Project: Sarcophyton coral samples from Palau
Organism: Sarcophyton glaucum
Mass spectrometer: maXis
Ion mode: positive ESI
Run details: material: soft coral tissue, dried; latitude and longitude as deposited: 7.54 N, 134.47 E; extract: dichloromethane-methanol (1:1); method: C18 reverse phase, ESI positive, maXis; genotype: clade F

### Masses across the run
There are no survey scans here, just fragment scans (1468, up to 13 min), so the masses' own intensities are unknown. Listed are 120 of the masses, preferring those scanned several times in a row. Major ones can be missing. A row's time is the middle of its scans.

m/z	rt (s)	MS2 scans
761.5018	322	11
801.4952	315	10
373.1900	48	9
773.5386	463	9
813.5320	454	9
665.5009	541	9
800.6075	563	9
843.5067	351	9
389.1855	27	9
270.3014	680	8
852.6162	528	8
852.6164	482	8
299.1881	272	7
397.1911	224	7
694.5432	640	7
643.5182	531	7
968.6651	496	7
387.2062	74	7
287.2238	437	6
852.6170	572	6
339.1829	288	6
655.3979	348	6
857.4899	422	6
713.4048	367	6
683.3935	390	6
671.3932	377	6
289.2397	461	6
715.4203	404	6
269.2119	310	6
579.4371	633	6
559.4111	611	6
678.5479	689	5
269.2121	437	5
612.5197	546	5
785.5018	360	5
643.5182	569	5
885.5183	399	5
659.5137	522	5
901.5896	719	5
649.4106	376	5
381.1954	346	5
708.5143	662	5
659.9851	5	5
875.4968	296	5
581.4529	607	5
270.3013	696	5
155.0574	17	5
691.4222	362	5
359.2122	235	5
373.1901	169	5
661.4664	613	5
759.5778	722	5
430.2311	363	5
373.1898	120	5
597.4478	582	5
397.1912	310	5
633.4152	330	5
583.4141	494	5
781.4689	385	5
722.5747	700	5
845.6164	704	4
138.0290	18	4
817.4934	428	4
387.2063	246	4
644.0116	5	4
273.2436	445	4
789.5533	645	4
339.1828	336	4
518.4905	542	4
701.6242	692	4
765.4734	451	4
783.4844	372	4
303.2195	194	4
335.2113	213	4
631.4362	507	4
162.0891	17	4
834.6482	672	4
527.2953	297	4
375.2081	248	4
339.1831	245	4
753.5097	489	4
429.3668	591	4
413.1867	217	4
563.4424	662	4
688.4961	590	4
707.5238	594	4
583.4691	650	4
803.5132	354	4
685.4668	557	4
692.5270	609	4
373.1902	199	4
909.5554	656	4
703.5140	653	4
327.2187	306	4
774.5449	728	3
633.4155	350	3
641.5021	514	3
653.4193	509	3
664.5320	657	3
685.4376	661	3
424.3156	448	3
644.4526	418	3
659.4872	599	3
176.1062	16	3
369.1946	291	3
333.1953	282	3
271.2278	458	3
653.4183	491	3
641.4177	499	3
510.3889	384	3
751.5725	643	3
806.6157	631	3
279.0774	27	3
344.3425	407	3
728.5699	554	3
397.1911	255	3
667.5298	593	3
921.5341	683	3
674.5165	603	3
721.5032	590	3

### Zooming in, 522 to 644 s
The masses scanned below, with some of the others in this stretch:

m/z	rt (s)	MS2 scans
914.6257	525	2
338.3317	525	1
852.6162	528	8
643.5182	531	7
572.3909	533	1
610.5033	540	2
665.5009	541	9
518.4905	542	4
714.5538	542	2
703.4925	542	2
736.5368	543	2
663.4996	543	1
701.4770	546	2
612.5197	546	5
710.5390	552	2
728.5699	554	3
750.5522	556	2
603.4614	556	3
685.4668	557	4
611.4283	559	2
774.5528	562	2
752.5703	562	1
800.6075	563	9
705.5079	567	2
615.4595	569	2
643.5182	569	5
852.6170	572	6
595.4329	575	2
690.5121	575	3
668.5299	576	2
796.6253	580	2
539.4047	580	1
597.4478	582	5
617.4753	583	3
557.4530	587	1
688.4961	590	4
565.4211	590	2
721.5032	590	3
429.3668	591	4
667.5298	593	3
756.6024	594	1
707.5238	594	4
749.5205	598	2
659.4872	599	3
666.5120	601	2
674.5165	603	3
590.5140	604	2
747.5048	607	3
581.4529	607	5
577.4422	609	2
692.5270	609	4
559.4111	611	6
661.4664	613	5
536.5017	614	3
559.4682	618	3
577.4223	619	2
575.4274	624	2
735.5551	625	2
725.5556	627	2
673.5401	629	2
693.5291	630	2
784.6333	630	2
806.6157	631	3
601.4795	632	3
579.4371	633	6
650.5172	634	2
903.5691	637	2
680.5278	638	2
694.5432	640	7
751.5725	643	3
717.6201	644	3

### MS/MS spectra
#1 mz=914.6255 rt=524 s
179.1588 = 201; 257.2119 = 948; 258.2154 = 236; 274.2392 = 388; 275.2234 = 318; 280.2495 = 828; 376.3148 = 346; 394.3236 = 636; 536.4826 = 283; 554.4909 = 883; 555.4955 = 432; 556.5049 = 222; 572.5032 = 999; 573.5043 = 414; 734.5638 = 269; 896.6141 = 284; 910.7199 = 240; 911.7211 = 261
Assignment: Neutral losses: H2O to 896.6141.

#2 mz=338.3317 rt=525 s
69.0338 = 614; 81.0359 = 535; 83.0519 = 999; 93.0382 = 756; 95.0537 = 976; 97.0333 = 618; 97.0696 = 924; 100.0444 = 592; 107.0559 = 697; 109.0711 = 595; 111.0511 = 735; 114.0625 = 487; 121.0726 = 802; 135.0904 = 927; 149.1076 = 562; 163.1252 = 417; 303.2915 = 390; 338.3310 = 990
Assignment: Small ions: 69.0338 C4H5O+.

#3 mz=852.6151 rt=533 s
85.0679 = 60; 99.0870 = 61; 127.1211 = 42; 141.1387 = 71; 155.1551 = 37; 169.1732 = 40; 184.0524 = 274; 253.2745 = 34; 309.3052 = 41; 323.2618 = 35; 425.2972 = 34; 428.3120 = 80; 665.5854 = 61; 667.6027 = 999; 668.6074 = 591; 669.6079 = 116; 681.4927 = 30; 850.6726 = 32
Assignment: Best ion formula, uncertain: C48H87NO9P+.
Annotated peaks: m/z 428.3120 C20H47NO6P+; m/z 667.6027 C45H79O3+ (loss of C3H8NO6P)

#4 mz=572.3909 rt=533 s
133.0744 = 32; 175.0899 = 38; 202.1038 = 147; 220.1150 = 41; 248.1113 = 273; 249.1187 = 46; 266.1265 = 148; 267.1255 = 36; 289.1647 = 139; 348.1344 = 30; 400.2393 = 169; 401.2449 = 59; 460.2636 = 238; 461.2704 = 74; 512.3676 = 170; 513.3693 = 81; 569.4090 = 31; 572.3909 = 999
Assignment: Neutral losses: C2H4O2 to 512.3676.

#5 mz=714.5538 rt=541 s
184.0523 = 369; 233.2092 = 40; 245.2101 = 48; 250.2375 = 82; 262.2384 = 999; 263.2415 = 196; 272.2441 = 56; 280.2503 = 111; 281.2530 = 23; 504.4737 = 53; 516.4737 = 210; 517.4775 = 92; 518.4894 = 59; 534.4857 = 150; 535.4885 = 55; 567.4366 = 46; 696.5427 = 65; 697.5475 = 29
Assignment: Likely the lipid HexCer 34:2;O3 (C40H75NO9, [M+H]+).
Annotated peaks: m/z 184.0523 C12H8O2+•; m/z 245.2101 C14H29O3+; m/z 262.2384 C14H32NO3+; m/z 696.5427 C40H74NO8+ (loss of H2O)

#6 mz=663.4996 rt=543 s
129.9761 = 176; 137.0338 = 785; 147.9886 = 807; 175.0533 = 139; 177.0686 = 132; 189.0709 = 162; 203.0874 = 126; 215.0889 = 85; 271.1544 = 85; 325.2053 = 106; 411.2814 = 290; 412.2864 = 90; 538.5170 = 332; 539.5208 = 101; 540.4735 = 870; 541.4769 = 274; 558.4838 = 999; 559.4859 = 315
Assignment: Unassigned.

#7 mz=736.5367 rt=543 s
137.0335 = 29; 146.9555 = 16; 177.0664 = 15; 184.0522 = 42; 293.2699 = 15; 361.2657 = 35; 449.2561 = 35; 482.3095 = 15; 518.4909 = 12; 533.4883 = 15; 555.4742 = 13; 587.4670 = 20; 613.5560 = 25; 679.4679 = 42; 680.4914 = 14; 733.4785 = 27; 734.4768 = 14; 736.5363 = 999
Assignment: Appears at about the same time as scan 5, and together they fit one molecule, C40H75NO9, as [M+H]+ there and [M+Na]+ here. The ion is then C40H75NNaO9+.

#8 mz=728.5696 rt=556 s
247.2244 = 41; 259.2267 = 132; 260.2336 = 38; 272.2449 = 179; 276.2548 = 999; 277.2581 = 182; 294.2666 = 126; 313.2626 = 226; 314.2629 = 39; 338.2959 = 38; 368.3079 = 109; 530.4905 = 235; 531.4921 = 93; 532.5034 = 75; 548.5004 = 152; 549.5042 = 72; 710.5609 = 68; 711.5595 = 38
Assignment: Best ion formula, uncertain: C41H78NO9+. This scan alone may not settle the call.

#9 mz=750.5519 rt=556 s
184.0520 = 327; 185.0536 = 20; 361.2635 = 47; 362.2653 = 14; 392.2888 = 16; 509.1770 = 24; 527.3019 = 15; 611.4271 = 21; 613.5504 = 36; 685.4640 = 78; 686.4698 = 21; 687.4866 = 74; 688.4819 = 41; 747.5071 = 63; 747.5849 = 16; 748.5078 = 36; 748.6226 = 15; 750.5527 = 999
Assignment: Best ion formula, uncertain: C41H77NNaO9+. This ion alone may not settle the call.

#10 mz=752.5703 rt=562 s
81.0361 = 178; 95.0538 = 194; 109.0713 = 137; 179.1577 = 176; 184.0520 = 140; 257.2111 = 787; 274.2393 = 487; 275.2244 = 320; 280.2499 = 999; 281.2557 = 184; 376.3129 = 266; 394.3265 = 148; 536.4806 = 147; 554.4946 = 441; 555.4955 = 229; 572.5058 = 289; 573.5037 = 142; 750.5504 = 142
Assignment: Neutral losses: C6H12O6 to 572.5058.

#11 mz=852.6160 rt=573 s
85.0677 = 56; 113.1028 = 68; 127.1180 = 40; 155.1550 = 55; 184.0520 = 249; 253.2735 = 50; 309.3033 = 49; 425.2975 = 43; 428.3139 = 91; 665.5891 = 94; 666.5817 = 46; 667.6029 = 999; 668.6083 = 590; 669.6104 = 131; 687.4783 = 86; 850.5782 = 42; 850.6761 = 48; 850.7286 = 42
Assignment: Best ion formula, uncertain: C48H87NO9P+.
Annotated peaks: m/z 428.3139 C20H47NO6P+; m/z 665.5891 C45H77O3+ (loss of C3H10NO6P); m/z 667.6029 C45H79O3+ (loss of C3H8NO6P); m/z 668.6083 C41H83NO3P+ (loss of C7H4O6)

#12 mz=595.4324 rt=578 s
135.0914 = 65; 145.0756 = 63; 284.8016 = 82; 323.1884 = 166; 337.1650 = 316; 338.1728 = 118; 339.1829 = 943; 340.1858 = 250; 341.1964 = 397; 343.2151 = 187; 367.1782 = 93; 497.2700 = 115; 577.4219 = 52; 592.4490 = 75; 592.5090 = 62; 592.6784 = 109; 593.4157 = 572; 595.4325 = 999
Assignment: Small ions: 145.0756 C9H9N2+, 135.0914 C8H11N2+.

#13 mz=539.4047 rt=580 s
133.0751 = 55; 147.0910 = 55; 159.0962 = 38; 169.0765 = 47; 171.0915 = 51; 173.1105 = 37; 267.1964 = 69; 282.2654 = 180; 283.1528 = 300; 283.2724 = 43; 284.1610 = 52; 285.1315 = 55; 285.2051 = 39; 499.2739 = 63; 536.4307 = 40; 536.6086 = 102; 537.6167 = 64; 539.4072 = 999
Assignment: Small ions: 171.0915 C11H11N2+, 169.0765 C11H9N2+.

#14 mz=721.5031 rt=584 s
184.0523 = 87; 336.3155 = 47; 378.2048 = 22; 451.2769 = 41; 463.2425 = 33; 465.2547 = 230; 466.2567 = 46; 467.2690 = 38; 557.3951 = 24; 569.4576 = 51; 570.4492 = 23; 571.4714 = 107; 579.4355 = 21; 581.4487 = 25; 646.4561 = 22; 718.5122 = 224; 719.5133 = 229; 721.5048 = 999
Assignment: Unassigned.

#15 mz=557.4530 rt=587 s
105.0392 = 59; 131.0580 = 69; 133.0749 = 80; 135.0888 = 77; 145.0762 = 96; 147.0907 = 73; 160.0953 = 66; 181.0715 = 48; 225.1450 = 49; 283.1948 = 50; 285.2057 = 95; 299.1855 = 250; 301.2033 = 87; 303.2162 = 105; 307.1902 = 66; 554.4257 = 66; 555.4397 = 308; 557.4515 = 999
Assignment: Small ions: 145.0762 C9H9N2+.

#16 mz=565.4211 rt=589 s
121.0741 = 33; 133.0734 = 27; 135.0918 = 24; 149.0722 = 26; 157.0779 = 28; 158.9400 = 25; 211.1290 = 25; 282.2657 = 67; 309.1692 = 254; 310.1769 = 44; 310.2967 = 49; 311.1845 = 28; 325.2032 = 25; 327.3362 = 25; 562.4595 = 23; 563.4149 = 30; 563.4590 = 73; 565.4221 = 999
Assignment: Small ions: 135.0918 C8H11N2+.

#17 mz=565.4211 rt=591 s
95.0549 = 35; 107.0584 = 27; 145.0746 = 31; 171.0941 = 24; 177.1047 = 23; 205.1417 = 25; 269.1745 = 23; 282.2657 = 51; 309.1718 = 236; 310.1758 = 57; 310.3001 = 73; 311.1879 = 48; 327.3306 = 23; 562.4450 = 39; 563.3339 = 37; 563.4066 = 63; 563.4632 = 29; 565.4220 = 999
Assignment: Unknown.

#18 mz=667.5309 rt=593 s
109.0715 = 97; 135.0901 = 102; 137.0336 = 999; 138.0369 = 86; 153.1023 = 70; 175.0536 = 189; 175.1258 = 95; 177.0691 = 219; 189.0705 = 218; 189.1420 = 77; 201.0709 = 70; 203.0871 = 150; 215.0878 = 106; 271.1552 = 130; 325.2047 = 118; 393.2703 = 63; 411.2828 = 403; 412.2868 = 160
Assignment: Small ions: 153.1023 C8H13N2O+.

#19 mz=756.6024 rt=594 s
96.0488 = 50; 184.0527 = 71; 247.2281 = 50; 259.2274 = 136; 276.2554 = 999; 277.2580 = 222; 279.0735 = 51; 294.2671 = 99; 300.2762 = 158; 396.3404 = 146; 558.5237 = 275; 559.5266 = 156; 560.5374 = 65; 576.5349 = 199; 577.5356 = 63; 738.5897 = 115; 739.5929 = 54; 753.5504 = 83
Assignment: Best ion formula, uncertain: C43H82NO9+. This scan alone may not settle the call.

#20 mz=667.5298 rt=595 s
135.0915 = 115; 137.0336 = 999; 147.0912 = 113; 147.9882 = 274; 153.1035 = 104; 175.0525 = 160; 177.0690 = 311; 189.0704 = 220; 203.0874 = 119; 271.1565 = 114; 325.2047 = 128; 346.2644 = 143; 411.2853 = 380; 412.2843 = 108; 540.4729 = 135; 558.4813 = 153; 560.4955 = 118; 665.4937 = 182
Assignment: Small ions: 147.0912 C9H11N2+, 135.0915 C8H11N2+.

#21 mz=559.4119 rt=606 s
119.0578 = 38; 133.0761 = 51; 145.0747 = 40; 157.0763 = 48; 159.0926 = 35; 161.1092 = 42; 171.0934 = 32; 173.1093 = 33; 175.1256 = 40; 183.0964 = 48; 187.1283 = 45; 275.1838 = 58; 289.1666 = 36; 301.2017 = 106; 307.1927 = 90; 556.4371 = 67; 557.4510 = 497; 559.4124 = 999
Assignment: Small ions: 157.0763 C10H9N2+, 133.0761 C8H9N2+.

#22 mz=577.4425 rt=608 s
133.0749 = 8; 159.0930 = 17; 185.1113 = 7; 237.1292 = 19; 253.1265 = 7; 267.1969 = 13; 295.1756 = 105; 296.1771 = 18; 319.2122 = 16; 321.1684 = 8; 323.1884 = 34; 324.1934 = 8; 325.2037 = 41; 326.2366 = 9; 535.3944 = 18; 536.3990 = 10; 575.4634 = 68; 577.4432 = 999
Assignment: Neutral losses: C3H6 to 535.3944.

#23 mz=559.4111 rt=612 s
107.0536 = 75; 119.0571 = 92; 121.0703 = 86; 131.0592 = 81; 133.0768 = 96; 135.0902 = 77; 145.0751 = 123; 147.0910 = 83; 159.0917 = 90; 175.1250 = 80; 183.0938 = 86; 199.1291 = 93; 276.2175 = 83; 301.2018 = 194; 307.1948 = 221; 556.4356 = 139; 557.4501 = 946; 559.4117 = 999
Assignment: Small ions: 159.0917 C10H11N2+.

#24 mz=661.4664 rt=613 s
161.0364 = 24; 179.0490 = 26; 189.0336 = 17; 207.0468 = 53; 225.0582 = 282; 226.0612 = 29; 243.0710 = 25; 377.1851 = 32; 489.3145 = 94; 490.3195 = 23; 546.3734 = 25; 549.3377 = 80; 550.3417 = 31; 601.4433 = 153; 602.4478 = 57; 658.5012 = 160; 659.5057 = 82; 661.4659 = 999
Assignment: Best ion formula, uncertain: C37H66NaO8+.

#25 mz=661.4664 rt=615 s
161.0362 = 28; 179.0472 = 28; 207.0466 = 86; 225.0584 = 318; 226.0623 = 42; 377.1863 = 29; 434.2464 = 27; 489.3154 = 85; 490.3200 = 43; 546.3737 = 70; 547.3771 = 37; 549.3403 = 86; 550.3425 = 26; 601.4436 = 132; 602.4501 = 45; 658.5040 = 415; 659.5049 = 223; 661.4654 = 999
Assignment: Best ion formula, uncertain: C37H66NaO8+.

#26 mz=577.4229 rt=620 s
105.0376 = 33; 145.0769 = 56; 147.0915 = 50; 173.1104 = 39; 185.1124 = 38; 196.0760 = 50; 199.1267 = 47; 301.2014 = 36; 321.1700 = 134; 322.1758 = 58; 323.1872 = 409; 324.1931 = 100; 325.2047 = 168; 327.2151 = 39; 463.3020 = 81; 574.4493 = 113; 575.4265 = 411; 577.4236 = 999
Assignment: Small ions: 147.0915 C9H11N2+.

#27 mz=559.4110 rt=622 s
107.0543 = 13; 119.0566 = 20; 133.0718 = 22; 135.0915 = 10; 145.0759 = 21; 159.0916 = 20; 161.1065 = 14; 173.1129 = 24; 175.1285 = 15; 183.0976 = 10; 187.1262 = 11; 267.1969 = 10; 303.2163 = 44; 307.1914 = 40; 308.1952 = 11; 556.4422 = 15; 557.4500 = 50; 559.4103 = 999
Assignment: Small ions: 159.0916 C10H11N2+, 145.0759 C9H9N2+, 135.0915 C8H11N2+. Commonly read as 159.0916 (tryptophan immonium), though other structures fit.

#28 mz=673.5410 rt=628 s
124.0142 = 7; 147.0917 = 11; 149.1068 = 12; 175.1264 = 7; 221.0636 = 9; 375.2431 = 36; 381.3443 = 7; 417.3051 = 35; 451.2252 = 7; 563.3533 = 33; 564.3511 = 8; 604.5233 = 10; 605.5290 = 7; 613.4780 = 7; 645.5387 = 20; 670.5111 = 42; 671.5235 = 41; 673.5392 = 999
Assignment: Best ion formula, uncertain: C42H73O6+. This scan alone may not settle the call.

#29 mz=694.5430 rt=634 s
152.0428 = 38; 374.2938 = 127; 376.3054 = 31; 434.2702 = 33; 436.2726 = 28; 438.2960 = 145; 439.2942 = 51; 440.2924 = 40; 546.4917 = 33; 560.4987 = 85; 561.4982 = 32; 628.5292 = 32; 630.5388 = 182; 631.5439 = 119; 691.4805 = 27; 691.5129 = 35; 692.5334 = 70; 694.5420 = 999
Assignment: Reads as inorganic or metal-containing ion. This scan alone may not settle the call.

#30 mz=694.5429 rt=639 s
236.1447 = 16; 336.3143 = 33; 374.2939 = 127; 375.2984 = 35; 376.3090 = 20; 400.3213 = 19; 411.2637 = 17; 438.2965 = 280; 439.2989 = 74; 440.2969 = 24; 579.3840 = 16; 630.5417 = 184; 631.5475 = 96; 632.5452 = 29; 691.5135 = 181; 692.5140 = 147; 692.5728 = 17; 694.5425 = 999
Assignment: Reads as inorganic or metal-containing ion. This scan alone may not settle the call.

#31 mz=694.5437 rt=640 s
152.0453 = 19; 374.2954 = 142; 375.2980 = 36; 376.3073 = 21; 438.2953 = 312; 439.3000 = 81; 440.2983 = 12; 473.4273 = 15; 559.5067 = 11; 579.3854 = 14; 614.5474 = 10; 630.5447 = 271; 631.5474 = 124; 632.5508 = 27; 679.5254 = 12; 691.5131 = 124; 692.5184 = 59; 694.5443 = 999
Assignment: Reads as inorganic or metal-containing ion. This scan alone may not settle the call.

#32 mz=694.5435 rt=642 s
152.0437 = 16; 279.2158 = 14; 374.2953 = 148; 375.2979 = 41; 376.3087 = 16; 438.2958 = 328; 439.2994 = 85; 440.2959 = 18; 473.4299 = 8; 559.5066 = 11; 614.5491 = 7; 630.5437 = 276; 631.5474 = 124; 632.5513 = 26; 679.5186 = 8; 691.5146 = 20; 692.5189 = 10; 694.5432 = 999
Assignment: Reads as inorganic or metal-containing ion. This scan alone may not settle the call.

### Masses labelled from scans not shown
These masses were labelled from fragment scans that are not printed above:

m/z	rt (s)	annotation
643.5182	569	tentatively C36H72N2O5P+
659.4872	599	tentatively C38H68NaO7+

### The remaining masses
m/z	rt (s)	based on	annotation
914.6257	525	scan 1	no label
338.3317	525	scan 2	no label
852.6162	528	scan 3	tentatively C48H87NO9P+
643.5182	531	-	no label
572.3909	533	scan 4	no label
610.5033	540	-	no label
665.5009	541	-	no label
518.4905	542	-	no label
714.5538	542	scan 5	likely HexCer 34:2;O3, C40H75NO9 [M+H]+
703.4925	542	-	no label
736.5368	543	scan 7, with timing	probably [M+Na]+ of the molecule that gives 714.5538 (likely HexCer 34:2;O3)
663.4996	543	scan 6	no label
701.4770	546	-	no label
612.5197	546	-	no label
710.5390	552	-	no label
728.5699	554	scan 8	tentatively C41H78NO9+
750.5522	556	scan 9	tentatively C41H77NNaO9+
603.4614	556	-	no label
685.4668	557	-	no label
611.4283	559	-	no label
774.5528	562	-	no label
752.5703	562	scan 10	no label
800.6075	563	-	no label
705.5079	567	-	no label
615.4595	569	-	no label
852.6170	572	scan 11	tentatively C48H87NO9P+
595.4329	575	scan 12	no label
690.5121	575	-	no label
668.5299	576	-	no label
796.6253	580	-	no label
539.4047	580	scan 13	no label
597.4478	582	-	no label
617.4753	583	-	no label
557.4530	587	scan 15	no label
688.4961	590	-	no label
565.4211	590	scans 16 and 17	no label
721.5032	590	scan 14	no label
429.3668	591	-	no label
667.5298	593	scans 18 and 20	no label
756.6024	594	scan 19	tentatively C43H82NO9+
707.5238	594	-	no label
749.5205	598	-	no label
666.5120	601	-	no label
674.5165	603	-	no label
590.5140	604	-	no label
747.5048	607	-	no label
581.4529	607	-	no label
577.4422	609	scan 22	no label
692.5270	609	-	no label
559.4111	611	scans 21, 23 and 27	no label
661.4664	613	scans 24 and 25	tentatively C37H66NaO8+
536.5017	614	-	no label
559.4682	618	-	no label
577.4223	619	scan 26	no label
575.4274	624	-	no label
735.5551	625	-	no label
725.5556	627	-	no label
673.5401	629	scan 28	tentatively C42H73O6+
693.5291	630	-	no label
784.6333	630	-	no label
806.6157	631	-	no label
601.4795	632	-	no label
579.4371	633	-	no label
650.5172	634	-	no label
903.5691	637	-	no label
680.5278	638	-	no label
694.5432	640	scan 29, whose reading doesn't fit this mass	no label
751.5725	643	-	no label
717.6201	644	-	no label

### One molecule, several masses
- At 542 s, 2 masses probably come from one molecule, likely HexCer 34:2;O3 (C40H75NO9): 714.5538 [M+H]+ and 736.5368 [M+Na]+.